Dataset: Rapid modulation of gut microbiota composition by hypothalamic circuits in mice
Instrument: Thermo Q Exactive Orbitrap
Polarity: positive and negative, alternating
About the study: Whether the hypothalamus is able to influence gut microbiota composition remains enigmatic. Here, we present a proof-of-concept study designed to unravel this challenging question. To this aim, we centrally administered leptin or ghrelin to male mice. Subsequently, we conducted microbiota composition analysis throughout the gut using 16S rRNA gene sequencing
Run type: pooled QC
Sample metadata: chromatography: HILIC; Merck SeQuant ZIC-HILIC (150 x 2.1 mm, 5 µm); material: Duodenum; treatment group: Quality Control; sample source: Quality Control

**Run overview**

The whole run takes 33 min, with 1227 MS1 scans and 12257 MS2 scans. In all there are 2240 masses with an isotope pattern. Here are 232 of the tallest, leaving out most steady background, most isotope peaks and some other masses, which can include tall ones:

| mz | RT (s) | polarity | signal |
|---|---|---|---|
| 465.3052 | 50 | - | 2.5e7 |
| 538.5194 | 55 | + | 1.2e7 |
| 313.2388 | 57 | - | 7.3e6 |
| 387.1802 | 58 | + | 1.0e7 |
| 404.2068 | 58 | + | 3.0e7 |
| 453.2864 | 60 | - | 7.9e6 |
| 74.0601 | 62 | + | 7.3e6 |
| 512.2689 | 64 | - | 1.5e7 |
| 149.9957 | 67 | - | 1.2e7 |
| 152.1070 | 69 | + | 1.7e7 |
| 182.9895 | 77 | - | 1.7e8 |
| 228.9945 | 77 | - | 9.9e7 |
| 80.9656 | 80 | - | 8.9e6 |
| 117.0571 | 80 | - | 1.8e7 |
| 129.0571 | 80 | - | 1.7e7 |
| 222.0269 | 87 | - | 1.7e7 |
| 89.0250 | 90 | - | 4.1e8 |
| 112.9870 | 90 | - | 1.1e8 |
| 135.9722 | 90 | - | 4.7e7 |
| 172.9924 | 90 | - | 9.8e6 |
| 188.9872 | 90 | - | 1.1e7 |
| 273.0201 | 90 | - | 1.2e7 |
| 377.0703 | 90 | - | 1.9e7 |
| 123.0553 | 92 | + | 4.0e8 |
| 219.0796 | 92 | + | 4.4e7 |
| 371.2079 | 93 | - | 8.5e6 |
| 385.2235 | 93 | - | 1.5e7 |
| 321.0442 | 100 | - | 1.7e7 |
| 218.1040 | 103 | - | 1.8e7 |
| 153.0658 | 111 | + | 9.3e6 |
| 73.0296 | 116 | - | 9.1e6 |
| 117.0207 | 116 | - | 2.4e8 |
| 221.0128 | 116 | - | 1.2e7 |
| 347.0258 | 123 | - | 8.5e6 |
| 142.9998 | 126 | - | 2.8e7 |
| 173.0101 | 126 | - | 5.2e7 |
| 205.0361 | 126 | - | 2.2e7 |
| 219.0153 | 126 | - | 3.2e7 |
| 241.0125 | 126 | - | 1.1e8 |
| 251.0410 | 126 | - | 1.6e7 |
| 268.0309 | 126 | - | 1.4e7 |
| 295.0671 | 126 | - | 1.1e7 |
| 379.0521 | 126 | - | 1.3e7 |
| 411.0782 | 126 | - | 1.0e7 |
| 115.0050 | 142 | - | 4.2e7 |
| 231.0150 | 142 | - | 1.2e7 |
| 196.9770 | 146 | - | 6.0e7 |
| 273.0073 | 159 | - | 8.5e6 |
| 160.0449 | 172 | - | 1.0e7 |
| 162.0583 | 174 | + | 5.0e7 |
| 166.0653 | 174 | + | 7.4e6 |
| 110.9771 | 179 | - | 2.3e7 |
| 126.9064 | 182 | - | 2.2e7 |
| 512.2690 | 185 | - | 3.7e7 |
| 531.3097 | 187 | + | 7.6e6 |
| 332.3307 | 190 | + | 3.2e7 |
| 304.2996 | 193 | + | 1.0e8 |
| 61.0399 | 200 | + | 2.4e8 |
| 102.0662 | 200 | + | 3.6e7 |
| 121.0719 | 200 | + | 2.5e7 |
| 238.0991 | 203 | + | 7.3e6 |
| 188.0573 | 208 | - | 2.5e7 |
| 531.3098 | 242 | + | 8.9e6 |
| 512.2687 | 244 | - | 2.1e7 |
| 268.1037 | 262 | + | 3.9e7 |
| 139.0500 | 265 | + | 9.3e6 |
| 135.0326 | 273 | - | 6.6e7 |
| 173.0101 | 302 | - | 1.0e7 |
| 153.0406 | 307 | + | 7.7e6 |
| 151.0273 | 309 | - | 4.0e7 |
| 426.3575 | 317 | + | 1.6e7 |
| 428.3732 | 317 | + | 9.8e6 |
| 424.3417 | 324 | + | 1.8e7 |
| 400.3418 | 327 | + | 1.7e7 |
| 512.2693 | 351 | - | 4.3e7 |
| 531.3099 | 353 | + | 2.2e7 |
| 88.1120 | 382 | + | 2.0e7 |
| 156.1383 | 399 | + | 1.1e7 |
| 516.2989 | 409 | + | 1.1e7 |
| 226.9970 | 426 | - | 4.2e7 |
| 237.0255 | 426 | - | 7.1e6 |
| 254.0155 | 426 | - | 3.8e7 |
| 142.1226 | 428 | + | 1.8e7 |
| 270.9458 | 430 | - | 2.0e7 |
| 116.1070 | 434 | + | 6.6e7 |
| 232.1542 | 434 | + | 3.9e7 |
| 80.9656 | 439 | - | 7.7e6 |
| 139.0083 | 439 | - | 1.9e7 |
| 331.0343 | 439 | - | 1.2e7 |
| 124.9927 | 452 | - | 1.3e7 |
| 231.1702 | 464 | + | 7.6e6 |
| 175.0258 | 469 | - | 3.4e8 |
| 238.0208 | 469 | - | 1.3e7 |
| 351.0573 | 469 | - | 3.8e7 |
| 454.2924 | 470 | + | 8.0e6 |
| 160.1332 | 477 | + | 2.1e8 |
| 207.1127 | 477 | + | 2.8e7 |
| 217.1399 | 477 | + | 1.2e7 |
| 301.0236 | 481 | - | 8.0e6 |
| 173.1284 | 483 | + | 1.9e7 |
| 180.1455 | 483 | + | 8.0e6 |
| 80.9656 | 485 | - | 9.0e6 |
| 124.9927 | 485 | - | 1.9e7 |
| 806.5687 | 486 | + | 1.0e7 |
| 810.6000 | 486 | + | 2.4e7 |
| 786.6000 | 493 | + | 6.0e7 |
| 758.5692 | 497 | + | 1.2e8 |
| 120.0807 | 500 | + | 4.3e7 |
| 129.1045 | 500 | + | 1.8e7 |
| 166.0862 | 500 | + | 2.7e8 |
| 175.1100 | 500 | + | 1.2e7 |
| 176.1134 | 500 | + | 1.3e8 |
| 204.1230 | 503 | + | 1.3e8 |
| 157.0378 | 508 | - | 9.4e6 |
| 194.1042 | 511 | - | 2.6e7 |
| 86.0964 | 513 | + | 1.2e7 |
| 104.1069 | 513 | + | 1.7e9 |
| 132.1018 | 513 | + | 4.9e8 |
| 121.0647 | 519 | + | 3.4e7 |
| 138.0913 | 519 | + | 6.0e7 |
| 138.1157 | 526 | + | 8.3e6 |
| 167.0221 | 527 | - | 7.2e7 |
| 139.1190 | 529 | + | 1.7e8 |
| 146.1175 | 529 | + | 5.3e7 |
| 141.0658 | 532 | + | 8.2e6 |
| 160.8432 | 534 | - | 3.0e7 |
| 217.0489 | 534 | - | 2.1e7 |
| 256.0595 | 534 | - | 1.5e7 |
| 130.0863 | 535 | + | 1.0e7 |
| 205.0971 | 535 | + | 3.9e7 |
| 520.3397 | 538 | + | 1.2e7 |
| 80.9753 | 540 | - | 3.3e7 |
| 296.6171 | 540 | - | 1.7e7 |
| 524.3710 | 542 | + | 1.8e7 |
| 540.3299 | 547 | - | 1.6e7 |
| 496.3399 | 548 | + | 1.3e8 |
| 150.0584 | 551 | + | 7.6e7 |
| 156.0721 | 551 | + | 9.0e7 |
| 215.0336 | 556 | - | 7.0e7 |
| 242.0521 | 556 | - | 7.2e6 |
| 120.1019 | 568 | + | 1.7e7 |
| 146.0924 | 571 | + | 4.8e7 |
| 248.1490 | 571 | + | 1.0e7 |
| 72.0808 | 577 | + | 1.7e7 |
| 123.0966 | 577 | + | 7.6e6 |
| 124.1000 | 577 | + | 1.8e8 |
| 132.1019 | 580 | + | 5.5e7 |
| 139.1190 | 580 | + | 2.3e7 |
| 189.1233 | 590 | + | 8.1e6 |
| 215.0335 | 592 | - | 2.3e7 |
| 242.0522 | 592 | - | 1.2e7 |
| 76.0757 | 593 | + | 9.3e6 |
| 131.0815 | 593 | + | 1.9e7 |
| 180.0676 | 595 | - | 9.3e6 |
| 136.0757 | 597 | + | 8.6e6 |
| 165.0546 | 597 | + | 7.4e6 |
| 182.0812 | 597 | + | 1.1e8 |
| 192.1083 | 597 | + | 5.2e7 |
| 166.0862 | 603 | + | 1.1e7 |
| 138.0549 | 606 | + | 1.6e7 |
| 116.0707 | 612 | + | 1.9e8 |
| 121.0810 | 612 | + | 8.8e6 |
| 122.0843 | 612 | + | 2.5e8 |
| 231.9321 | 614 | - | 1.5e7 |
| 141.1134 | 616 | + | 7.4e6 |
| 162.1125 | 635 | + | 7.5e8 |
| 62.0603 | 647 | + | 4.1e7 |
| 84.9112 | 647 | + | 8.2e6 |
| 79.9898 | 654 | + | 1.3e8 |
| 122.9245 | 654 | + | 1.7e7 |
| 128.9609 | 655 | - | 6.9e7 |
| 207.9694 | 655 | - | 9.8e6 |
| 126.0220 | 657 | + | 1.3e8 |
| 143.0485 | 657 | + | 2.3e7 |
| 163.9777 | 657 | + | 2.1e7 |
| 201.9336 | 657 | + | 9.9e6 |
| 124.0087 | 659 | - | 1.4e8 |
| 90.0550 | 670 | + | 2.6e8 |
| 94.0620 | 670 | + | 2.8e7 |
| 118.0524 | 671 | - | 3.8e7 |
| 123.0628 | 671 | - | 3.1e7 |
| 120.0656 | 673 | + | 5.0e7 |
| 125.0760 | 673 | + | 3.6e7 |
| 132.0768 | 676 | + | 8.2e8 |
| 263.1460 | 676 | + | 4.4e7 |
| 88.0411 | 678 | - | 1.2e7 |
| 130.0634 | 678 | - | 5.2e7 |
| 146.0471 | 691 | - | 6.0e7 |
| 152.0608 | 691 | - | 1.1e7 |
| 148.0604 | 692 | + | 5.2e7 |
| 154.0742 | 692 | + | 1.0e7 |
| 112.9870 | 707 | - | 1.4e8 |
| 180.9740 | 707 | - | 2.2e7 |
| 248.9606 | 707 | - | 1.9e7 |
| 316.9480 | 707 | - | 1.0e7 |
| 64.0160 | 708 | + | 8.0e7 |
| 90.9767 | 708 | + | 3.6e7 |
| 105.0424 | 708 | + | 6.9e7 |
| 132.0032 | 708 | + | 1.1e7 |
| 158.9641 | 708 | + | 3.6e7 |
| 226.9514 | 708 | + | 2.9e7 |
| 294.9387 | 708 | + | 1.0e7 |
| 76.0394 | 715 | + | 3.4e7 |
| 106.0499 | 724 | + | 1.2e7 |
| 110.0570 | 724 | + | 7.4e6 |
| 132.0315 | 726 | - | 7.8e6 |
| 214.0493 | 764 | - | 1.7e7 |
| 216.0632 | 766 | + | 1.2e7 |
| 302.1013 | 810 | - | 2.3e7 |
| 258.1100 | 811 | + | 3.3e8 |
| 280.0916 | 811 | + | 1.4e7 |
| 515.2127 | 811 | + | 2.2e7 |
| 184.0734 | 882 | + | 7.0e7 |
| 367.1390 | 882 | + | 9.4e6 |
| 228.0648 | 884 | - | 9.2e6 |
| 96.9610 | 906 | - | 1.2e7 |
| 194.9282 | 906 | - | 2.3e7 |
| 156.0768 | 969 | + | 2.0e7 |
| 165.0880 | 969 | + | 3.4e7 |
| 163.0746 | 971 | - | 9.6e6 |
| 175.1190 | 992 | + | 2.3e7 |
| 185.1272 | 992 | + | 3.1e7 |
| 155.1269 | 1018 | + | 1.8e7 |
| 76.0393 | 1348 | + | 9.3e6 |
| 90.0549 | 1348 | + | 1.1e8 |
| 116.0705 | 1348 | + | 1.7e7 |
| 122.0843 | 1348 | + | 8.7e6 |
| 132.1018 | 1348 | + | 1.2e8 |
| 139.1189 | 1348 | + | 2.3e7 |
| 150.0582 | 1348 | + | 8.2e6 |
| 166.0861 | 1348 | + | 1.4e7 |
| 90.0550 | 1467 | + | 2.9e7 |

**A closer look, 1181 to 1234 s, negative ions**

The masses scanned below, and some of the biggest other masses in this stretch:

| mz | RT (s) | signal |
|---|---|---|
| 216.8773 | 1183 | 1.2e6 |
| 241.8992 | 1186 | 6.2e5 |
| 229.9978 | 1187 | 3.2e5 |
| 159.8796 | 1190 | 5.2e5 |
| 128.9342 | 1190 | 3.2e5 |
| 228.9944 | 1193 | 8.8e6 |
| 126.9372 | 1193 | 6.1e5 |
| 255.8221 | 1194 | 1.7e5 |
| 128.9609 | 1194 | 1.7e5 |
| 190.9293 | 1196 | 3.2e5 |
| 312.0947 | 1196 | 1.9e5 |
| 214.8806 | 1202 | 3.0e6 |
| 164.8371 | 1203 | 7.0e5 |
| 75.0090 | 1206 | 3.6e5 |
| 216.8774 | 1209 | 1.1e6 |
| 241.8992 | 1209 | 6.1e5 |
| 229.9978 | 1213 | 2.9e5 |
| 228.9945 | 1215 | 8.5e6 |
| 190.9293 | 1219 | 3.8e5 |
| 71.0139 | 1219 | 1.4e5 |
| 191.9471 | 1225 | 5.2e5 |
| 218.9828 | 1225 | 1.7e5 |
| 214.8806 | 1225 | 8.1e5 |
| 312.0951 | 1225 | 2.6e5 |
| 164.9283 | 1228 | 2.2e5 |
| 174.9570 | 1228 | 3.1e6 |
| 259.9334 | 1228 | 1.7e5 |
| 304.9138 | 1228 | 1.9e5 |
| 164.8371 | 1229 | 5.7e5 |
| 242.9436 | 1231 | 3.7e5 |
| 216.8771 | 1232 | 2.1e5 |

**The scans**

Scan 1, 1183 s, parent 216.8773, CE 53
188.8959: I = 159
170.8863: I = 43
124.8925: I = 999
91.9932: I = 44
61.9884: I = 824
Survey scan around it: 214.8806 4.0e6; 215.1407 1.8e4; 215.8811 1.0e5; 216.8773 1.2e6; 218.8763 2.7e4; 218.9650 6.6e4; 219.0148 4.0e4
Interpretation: Likely inorganic or metal-containing ion.

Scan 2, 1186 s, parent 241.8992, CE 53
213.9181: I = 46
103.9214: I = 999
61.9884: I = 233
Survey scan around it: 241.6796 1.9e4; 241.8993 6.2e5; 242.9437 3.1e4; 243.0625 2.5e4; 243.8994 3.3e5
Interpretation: Likely inorganic or metal-containing ion.

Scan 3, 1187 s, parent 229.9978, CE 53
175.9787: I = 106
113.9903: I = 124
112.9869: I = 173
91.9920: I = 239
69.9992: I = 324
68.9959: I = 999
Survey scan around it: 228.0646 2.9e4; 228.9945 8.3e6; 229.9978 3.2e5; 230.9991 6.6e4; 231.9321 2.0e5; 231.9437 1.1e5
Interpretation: Tentative composition C4H3F6O4-. What was isolated is the M+1 isotope of that ion.

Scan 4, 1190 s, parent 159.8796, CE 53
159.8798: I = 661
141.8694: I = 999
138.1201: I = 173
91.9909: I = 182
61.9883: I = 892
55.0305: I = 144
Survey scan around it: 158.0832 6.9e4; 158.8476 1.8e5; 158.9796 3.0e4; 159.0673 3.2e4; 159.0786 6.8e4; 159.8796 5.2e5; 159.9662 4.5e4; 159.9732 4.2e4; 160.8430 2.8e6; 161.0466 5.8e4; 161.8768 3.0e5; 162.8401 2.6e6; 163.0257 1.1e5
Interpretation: Losses from the precursor: H2O to 141.8694. Formula: undetermined. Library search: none.

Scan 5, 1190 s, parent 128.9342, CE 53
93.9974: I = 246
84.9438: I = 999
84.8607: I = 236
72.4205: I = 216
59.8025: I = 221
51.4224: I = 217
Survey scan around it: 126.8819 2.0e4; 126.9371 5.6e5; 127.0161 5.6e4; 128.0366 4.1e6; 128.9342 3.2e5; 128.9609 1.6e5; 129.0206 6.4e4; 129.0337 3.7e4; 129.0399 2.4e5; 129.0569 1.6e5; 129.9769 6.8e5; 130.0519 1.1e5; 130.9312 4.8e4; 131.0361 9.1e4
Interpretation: Likely inorganic or metal-containing ion. This scan alone may not settle the call. The spectrum may be mixed.

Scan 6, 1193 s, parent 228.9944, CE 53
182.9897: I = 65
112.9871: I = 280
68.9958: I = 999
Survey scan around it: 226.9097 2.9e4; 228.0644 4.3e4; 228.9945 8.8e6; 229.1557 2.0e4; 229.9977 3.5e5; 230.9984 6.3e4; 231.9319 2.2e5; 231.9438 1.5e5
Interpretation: Tentative composition C4H3F6O4-.
Peak assignments: 182.9897 C3HF6O2- (loss of CH2O2) | 68.9958 CF3- (loss of C3H3F3O4)

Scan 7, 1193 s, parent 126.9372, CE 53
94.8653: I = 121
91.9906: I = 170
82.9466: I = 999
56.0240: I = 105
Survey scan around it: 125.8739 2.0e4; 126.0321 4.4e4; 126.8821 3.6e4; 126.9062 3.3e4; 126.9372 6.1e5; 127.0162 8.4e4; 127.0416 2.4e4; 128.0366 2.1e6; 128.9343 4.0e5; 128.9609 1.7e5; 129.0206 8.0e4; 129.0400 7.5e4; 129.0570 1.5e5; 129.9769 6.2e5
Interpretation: Likely inorganic or metal-containing ion. This scan alone may not settle the call.

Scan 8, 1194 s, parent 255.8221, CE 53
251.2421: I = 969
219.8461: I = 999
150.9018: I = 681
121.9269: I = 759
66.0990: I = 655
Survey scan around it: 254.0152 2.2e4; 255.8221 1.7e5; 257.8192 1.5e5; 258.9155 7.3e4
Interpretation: Likely inorganic or metal-containing ion.

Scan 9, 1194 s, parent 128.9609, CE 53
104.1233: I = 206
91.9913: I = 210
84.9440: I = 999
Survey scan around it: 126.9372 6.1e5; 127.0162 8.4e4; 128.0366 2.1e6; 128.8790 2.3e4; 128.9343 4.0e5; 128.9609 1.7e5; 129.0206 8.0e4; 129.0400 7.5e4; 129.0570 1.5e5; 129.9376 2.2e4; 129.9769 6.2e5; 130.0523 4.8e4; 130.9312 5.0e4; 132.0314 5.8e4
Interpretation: Likely inorganic or metal-containing ion. This scan alone may not settle the call. The spectrum may be mixed.

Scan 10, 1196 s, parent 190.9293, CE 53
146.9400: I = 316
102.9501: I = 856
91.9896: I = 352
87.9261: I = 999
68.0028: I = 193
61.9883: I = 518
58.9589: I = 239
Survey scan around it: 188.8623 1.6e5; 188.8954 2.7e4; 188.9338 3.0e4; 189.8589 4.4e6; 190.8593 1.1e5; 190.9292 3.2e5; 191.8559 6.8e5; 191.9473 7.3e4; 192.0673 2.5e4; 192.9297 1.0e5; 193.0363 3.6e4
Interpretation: Likely inorganic or metal-containing ion.

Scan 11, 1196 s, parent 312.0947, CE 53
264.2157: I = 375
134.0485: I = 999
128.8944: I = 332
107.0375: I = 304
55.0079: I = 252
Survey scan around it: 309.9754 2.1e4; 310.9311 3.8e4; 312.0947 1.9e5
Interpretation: Tentative composition C11H14N5O6-.
Peak assignments: 134.0485 C7H6N2O-• | 107.0375 C6H5NO-•

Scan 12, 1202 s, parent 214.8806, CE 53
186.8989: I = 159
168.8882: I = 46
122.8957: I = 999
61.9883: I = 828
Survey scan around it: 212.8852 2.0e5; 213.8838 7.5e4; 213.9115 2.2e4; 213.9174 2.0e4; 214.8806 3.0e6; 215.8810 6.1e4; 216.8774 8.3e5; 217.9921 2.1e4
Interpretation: Likely inorganic or metal-containing ion.

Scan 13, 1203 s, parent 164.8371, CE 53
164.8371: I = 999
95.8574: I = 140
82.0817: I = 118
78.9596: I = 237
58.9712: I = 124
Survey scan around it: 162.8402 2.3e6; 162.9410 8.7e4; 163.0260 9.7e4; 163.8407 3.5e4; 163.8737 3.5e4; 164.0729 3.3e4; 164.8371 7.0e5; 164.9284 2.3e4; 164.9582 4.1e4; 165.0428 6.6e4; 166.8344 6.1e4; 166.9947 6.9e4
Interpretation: Likely inorganic or metal-containing ion.

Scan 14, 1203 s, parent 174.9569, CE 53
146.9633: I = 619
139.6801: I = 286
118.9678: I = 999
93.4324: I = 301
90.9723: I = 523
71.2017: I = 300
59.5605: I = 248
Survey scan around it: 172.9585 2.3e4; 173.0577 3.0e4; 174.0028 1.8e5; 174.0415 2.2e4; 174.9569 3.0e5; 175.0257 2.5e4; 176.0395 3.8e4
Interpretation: Likely calcium adduct ion: CaC3H3O6-.

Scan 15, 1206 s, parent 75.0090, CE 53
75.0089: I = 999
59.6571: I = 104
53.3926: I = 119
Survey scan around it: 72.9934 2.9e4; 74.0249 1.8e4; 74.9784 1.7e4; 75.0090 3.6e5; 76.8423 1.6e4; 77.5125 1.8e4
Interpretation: Ion formula C2H3O3-; adduct and structure open. Possibly formed in the source.

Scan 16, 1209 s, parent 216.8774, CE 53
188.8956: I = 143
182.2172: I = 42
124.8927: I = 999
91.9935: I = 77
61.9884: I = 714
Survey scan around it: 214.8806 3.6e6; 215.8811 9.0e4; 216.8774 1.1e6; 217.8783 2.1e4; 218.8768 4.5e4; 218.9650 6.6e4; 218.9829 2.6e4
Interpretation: Likely inorganic or metal-containing ion.

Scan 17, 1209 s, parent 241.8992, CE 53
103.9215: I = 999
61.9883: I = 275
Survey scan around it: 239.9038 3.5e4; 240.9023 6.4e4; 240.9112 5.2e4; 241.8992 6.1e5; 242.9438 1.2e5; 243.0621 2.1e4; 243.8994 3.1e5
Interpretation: Likely inorganic or metal-containing ion.

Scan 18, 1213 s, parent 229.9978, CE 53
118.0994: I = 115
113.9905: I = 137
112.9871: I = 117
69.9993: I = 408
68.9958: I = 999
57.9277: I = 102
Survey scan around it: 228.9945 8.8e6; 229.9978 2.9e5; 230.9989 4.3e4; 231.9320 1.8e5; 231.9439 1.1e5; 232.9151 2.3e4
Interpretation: Tentative composition C4H3F6O4-. What was isolated is the M+1 isotope of that ion.

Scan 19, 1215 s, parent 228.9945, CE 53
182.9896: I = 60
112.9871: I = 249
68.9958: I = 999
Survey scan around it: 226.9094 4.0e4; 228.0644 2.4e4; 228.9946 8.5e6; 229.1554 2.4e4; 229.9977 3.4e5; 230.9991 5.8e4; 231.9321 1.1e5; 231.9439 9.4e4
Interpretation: Tentative composition C4H3F6O4-.
Peak assignments: 182.9896 C3HF6O2- (loss of CH2O2) | 68.9958 CF3- (loss of C3H3F3O4)

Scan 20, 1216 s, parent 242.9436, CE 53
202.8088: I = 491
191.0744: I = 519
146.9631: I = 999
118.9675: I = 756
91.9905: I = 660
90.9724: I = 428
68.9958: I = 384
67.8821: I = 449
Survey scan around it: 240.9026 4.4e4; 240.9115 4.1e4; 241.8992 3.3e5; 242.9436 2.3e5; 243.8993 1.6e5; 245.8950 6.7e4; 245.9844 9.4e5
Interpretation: Likely inorganic or metal-containing ion.

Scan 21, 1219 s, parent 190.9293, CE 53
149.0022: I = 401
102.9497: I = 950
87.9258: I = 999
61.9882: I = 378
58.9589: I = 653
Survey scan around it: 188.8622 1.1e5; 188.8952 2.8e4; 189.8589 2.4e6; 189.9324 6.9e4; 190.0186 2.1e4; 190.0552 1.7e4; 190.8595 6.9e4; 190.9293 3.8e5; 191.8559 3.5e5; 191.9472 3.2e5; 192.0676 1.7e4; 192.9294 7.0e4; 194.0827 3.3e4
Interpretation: Likely inorganic or metal-containing ion.

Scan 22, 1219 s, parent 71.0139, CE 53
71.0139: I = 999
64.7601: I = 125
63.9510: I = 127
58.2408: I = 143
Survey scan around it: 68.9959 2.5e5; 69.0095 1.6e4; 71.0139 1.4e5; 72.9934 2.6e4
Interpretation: Ion formula C3H3O2-; adduct and structure open. This scan alone may not settle the call.

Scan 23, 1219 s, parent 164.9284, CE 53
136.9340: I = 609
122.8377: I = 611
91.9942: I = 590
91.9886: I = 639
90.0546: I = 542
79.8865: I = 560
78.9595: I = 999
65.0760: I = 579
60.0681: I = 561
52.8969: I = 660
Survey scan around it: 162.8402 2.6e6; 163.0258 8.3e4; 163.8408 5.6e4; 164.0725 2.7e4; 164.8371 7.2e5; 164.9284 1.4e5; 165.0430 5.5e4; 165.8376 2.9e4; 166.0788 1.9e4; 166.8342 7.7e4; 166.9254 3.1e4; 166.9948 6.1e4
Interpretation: Likely inorganic or metal-containing ion. This scan alone may not settle the call. The spectrum may be mixed.

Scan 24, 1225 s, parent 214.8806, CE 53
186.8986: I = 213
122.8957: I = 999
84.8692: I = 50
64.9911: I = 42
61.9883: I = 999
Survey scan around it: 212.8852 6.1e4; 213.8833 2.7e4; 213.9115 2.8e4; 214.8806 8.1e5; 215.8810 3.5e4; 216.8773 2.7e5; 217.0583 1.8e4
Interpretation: Likely inorganic or metal-containing ion.

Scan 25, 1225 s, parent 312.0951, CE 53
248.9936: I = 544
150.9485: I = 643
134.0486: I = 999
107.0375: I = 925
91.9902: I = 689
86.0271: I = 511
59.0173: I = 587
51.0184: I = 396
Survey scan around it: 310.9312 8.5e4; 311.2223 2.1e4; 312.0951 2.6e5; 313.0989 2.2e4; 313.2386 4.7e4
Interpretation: Tentatively Adenosine, Nc1ncnc2c1ncn2C1OC(CO)C(O)C1O or a related isomer (C10H13N5O4, [M+HCOO]-). Much of the strong signal is not assigned to this ion.

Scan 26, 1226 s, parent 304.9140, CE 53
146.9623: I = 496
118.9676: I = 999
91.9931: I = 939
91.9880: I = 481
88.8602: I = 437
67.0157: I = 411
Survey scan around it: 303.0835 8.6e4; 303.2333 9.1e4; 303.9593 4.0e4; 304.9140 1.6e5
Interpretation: Likely inorganic or metal-containing ion.

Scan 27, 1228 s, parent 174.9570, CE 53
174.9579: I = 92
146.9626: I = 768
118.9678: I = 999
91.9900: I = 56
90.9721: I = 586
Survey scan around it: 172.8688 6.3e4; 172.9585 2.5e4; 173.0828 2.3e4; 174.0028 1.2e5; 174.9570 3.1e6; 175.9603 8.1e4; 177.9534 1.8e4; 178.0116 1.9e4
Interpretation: Likely calcium adduct ion: CaC3H3O6-.

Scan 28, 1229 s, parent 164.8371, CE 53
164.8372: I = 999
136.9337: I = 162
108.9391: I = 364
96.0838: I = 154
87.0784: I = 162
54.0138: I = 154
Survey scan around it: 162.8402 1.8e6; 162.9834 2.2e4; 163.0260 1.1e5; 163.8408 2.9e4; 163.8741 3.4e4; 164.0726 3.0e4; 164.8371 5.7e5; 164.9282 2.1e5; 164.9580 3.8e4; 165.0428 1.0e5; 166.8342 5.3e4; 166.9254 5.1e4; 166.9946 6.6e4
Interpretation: Likely inorganic or metal-containing ion. This scan alone may not settle the call.

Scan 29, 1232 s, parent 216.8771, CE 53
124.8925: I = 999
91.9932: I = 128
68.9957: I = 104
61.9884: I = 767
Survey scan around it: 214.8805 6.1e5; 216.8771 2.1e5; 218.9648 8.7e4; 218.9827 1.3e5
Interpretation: Likely inorganic or metal-containing ion.

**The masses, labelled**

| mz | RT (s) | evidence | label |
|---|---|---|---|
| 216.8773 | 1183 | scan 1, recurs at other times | probably an inorganic or metal-containing ion (perhaps background, or a peak's tail) |
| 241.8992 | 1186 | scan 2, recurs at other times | probably an inorganic or metal-containing ion (perhaps background, or a peak's tail) |
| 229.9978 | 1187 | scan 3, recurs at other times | perhaps an isotope peak of C4H3F6O4- (perhaps background, or a peak's tail) |
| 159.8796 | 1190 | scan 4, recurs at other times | not assigned (perhaps background, or a peak's tail) |
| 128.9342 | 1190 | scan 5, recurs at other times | probably an inorganic or metal-containing ion (perhaps background, or a peak's tail) |
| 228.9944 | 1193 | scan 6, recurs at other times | tentatively C4H3F6O4- (perhaps background, or a peak's tail) |
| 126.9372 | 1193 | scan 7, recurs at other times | probably an inorganic or metal-containing ion (perhaps background, or a peak's tail) |
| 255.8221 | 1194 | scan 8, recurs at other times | probably an inorganic or metal-containing ion (perhaps background, or a peak's tail) |
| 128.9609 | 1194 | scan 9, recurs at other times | probably an inorganic or metal-containing ion (perhaps background, or a peak's tail) |
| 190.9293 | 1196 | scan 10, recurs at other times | probably an inorganic or metal-containing ion (perhaps background, or a peak's tail) |
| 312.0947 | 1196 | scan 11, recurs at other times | tentatively C11H14N5O6- (perhaps background, or a peak's tail) |
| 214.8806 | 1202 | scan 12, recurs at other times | probably an inorganic or metal-containing ion (perhaps background, or a peak's tail) |
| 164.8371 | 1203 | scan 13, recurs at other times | probably an inorganic or metal-containing ion (perhaps background, or a peak's tail) |
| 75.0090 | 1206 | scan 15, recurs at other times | probably C2H3O3- (perhaps background, or a peak's tail) |
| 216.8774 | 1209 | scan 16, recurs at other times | probably an inorganic or metal-containing ion (perhaps background, or a peak's tail) |
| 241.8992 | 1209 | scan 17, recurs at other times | probably an inorganic or metal-containing ion (perhaps background, or a peak's tail) |
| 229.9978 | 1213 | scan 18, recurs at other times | perhaps an isotope peak of C4H3F6O4- (perhaps background, or a peak's tail) |
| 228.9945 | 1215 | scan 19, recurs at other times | tentatively C4H3F6O4- (perhaps background, or a peak's tail) |
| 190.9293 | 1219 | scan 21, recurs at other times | probably an inorganic or metal-containing ion (perhaps background, or a peak's tail) |
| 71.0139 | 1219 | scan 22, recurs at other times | probably C3H3O2- (perhaps background, or a peak's tail) |
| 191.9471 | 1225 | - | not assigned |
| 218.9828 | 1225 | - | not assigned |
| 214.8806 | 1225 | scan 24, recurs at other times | probably an inorganic or metal-containing ion (perhaps background, or a peak's tail) |
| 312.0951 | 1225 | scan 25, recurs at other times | tentatively Adenosine or an isomer, C10H13N5O4 [M+HCOO]- (the spectrum may be mixed) (perhaps background, or a peak's tail) |
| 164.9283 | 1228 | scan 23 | probably an inorganic or metal-containing ion |
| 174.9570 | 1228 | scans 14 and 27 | probably a calcium adduct ion |
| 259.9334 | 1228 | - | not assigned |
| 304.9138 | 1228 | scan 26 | probably an inorganic or metal-containing ion |
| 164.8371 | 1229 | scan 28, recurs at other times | probably an inorganic or metal-containing ion (perhaps background, or a peak's tail) |
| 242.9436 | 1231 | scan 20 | probably an inorganic or metal-containing ion |
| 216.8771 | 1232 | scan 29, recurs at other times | probably an inorganic or metal-containing ion (perhaps background, or a peak's tail) |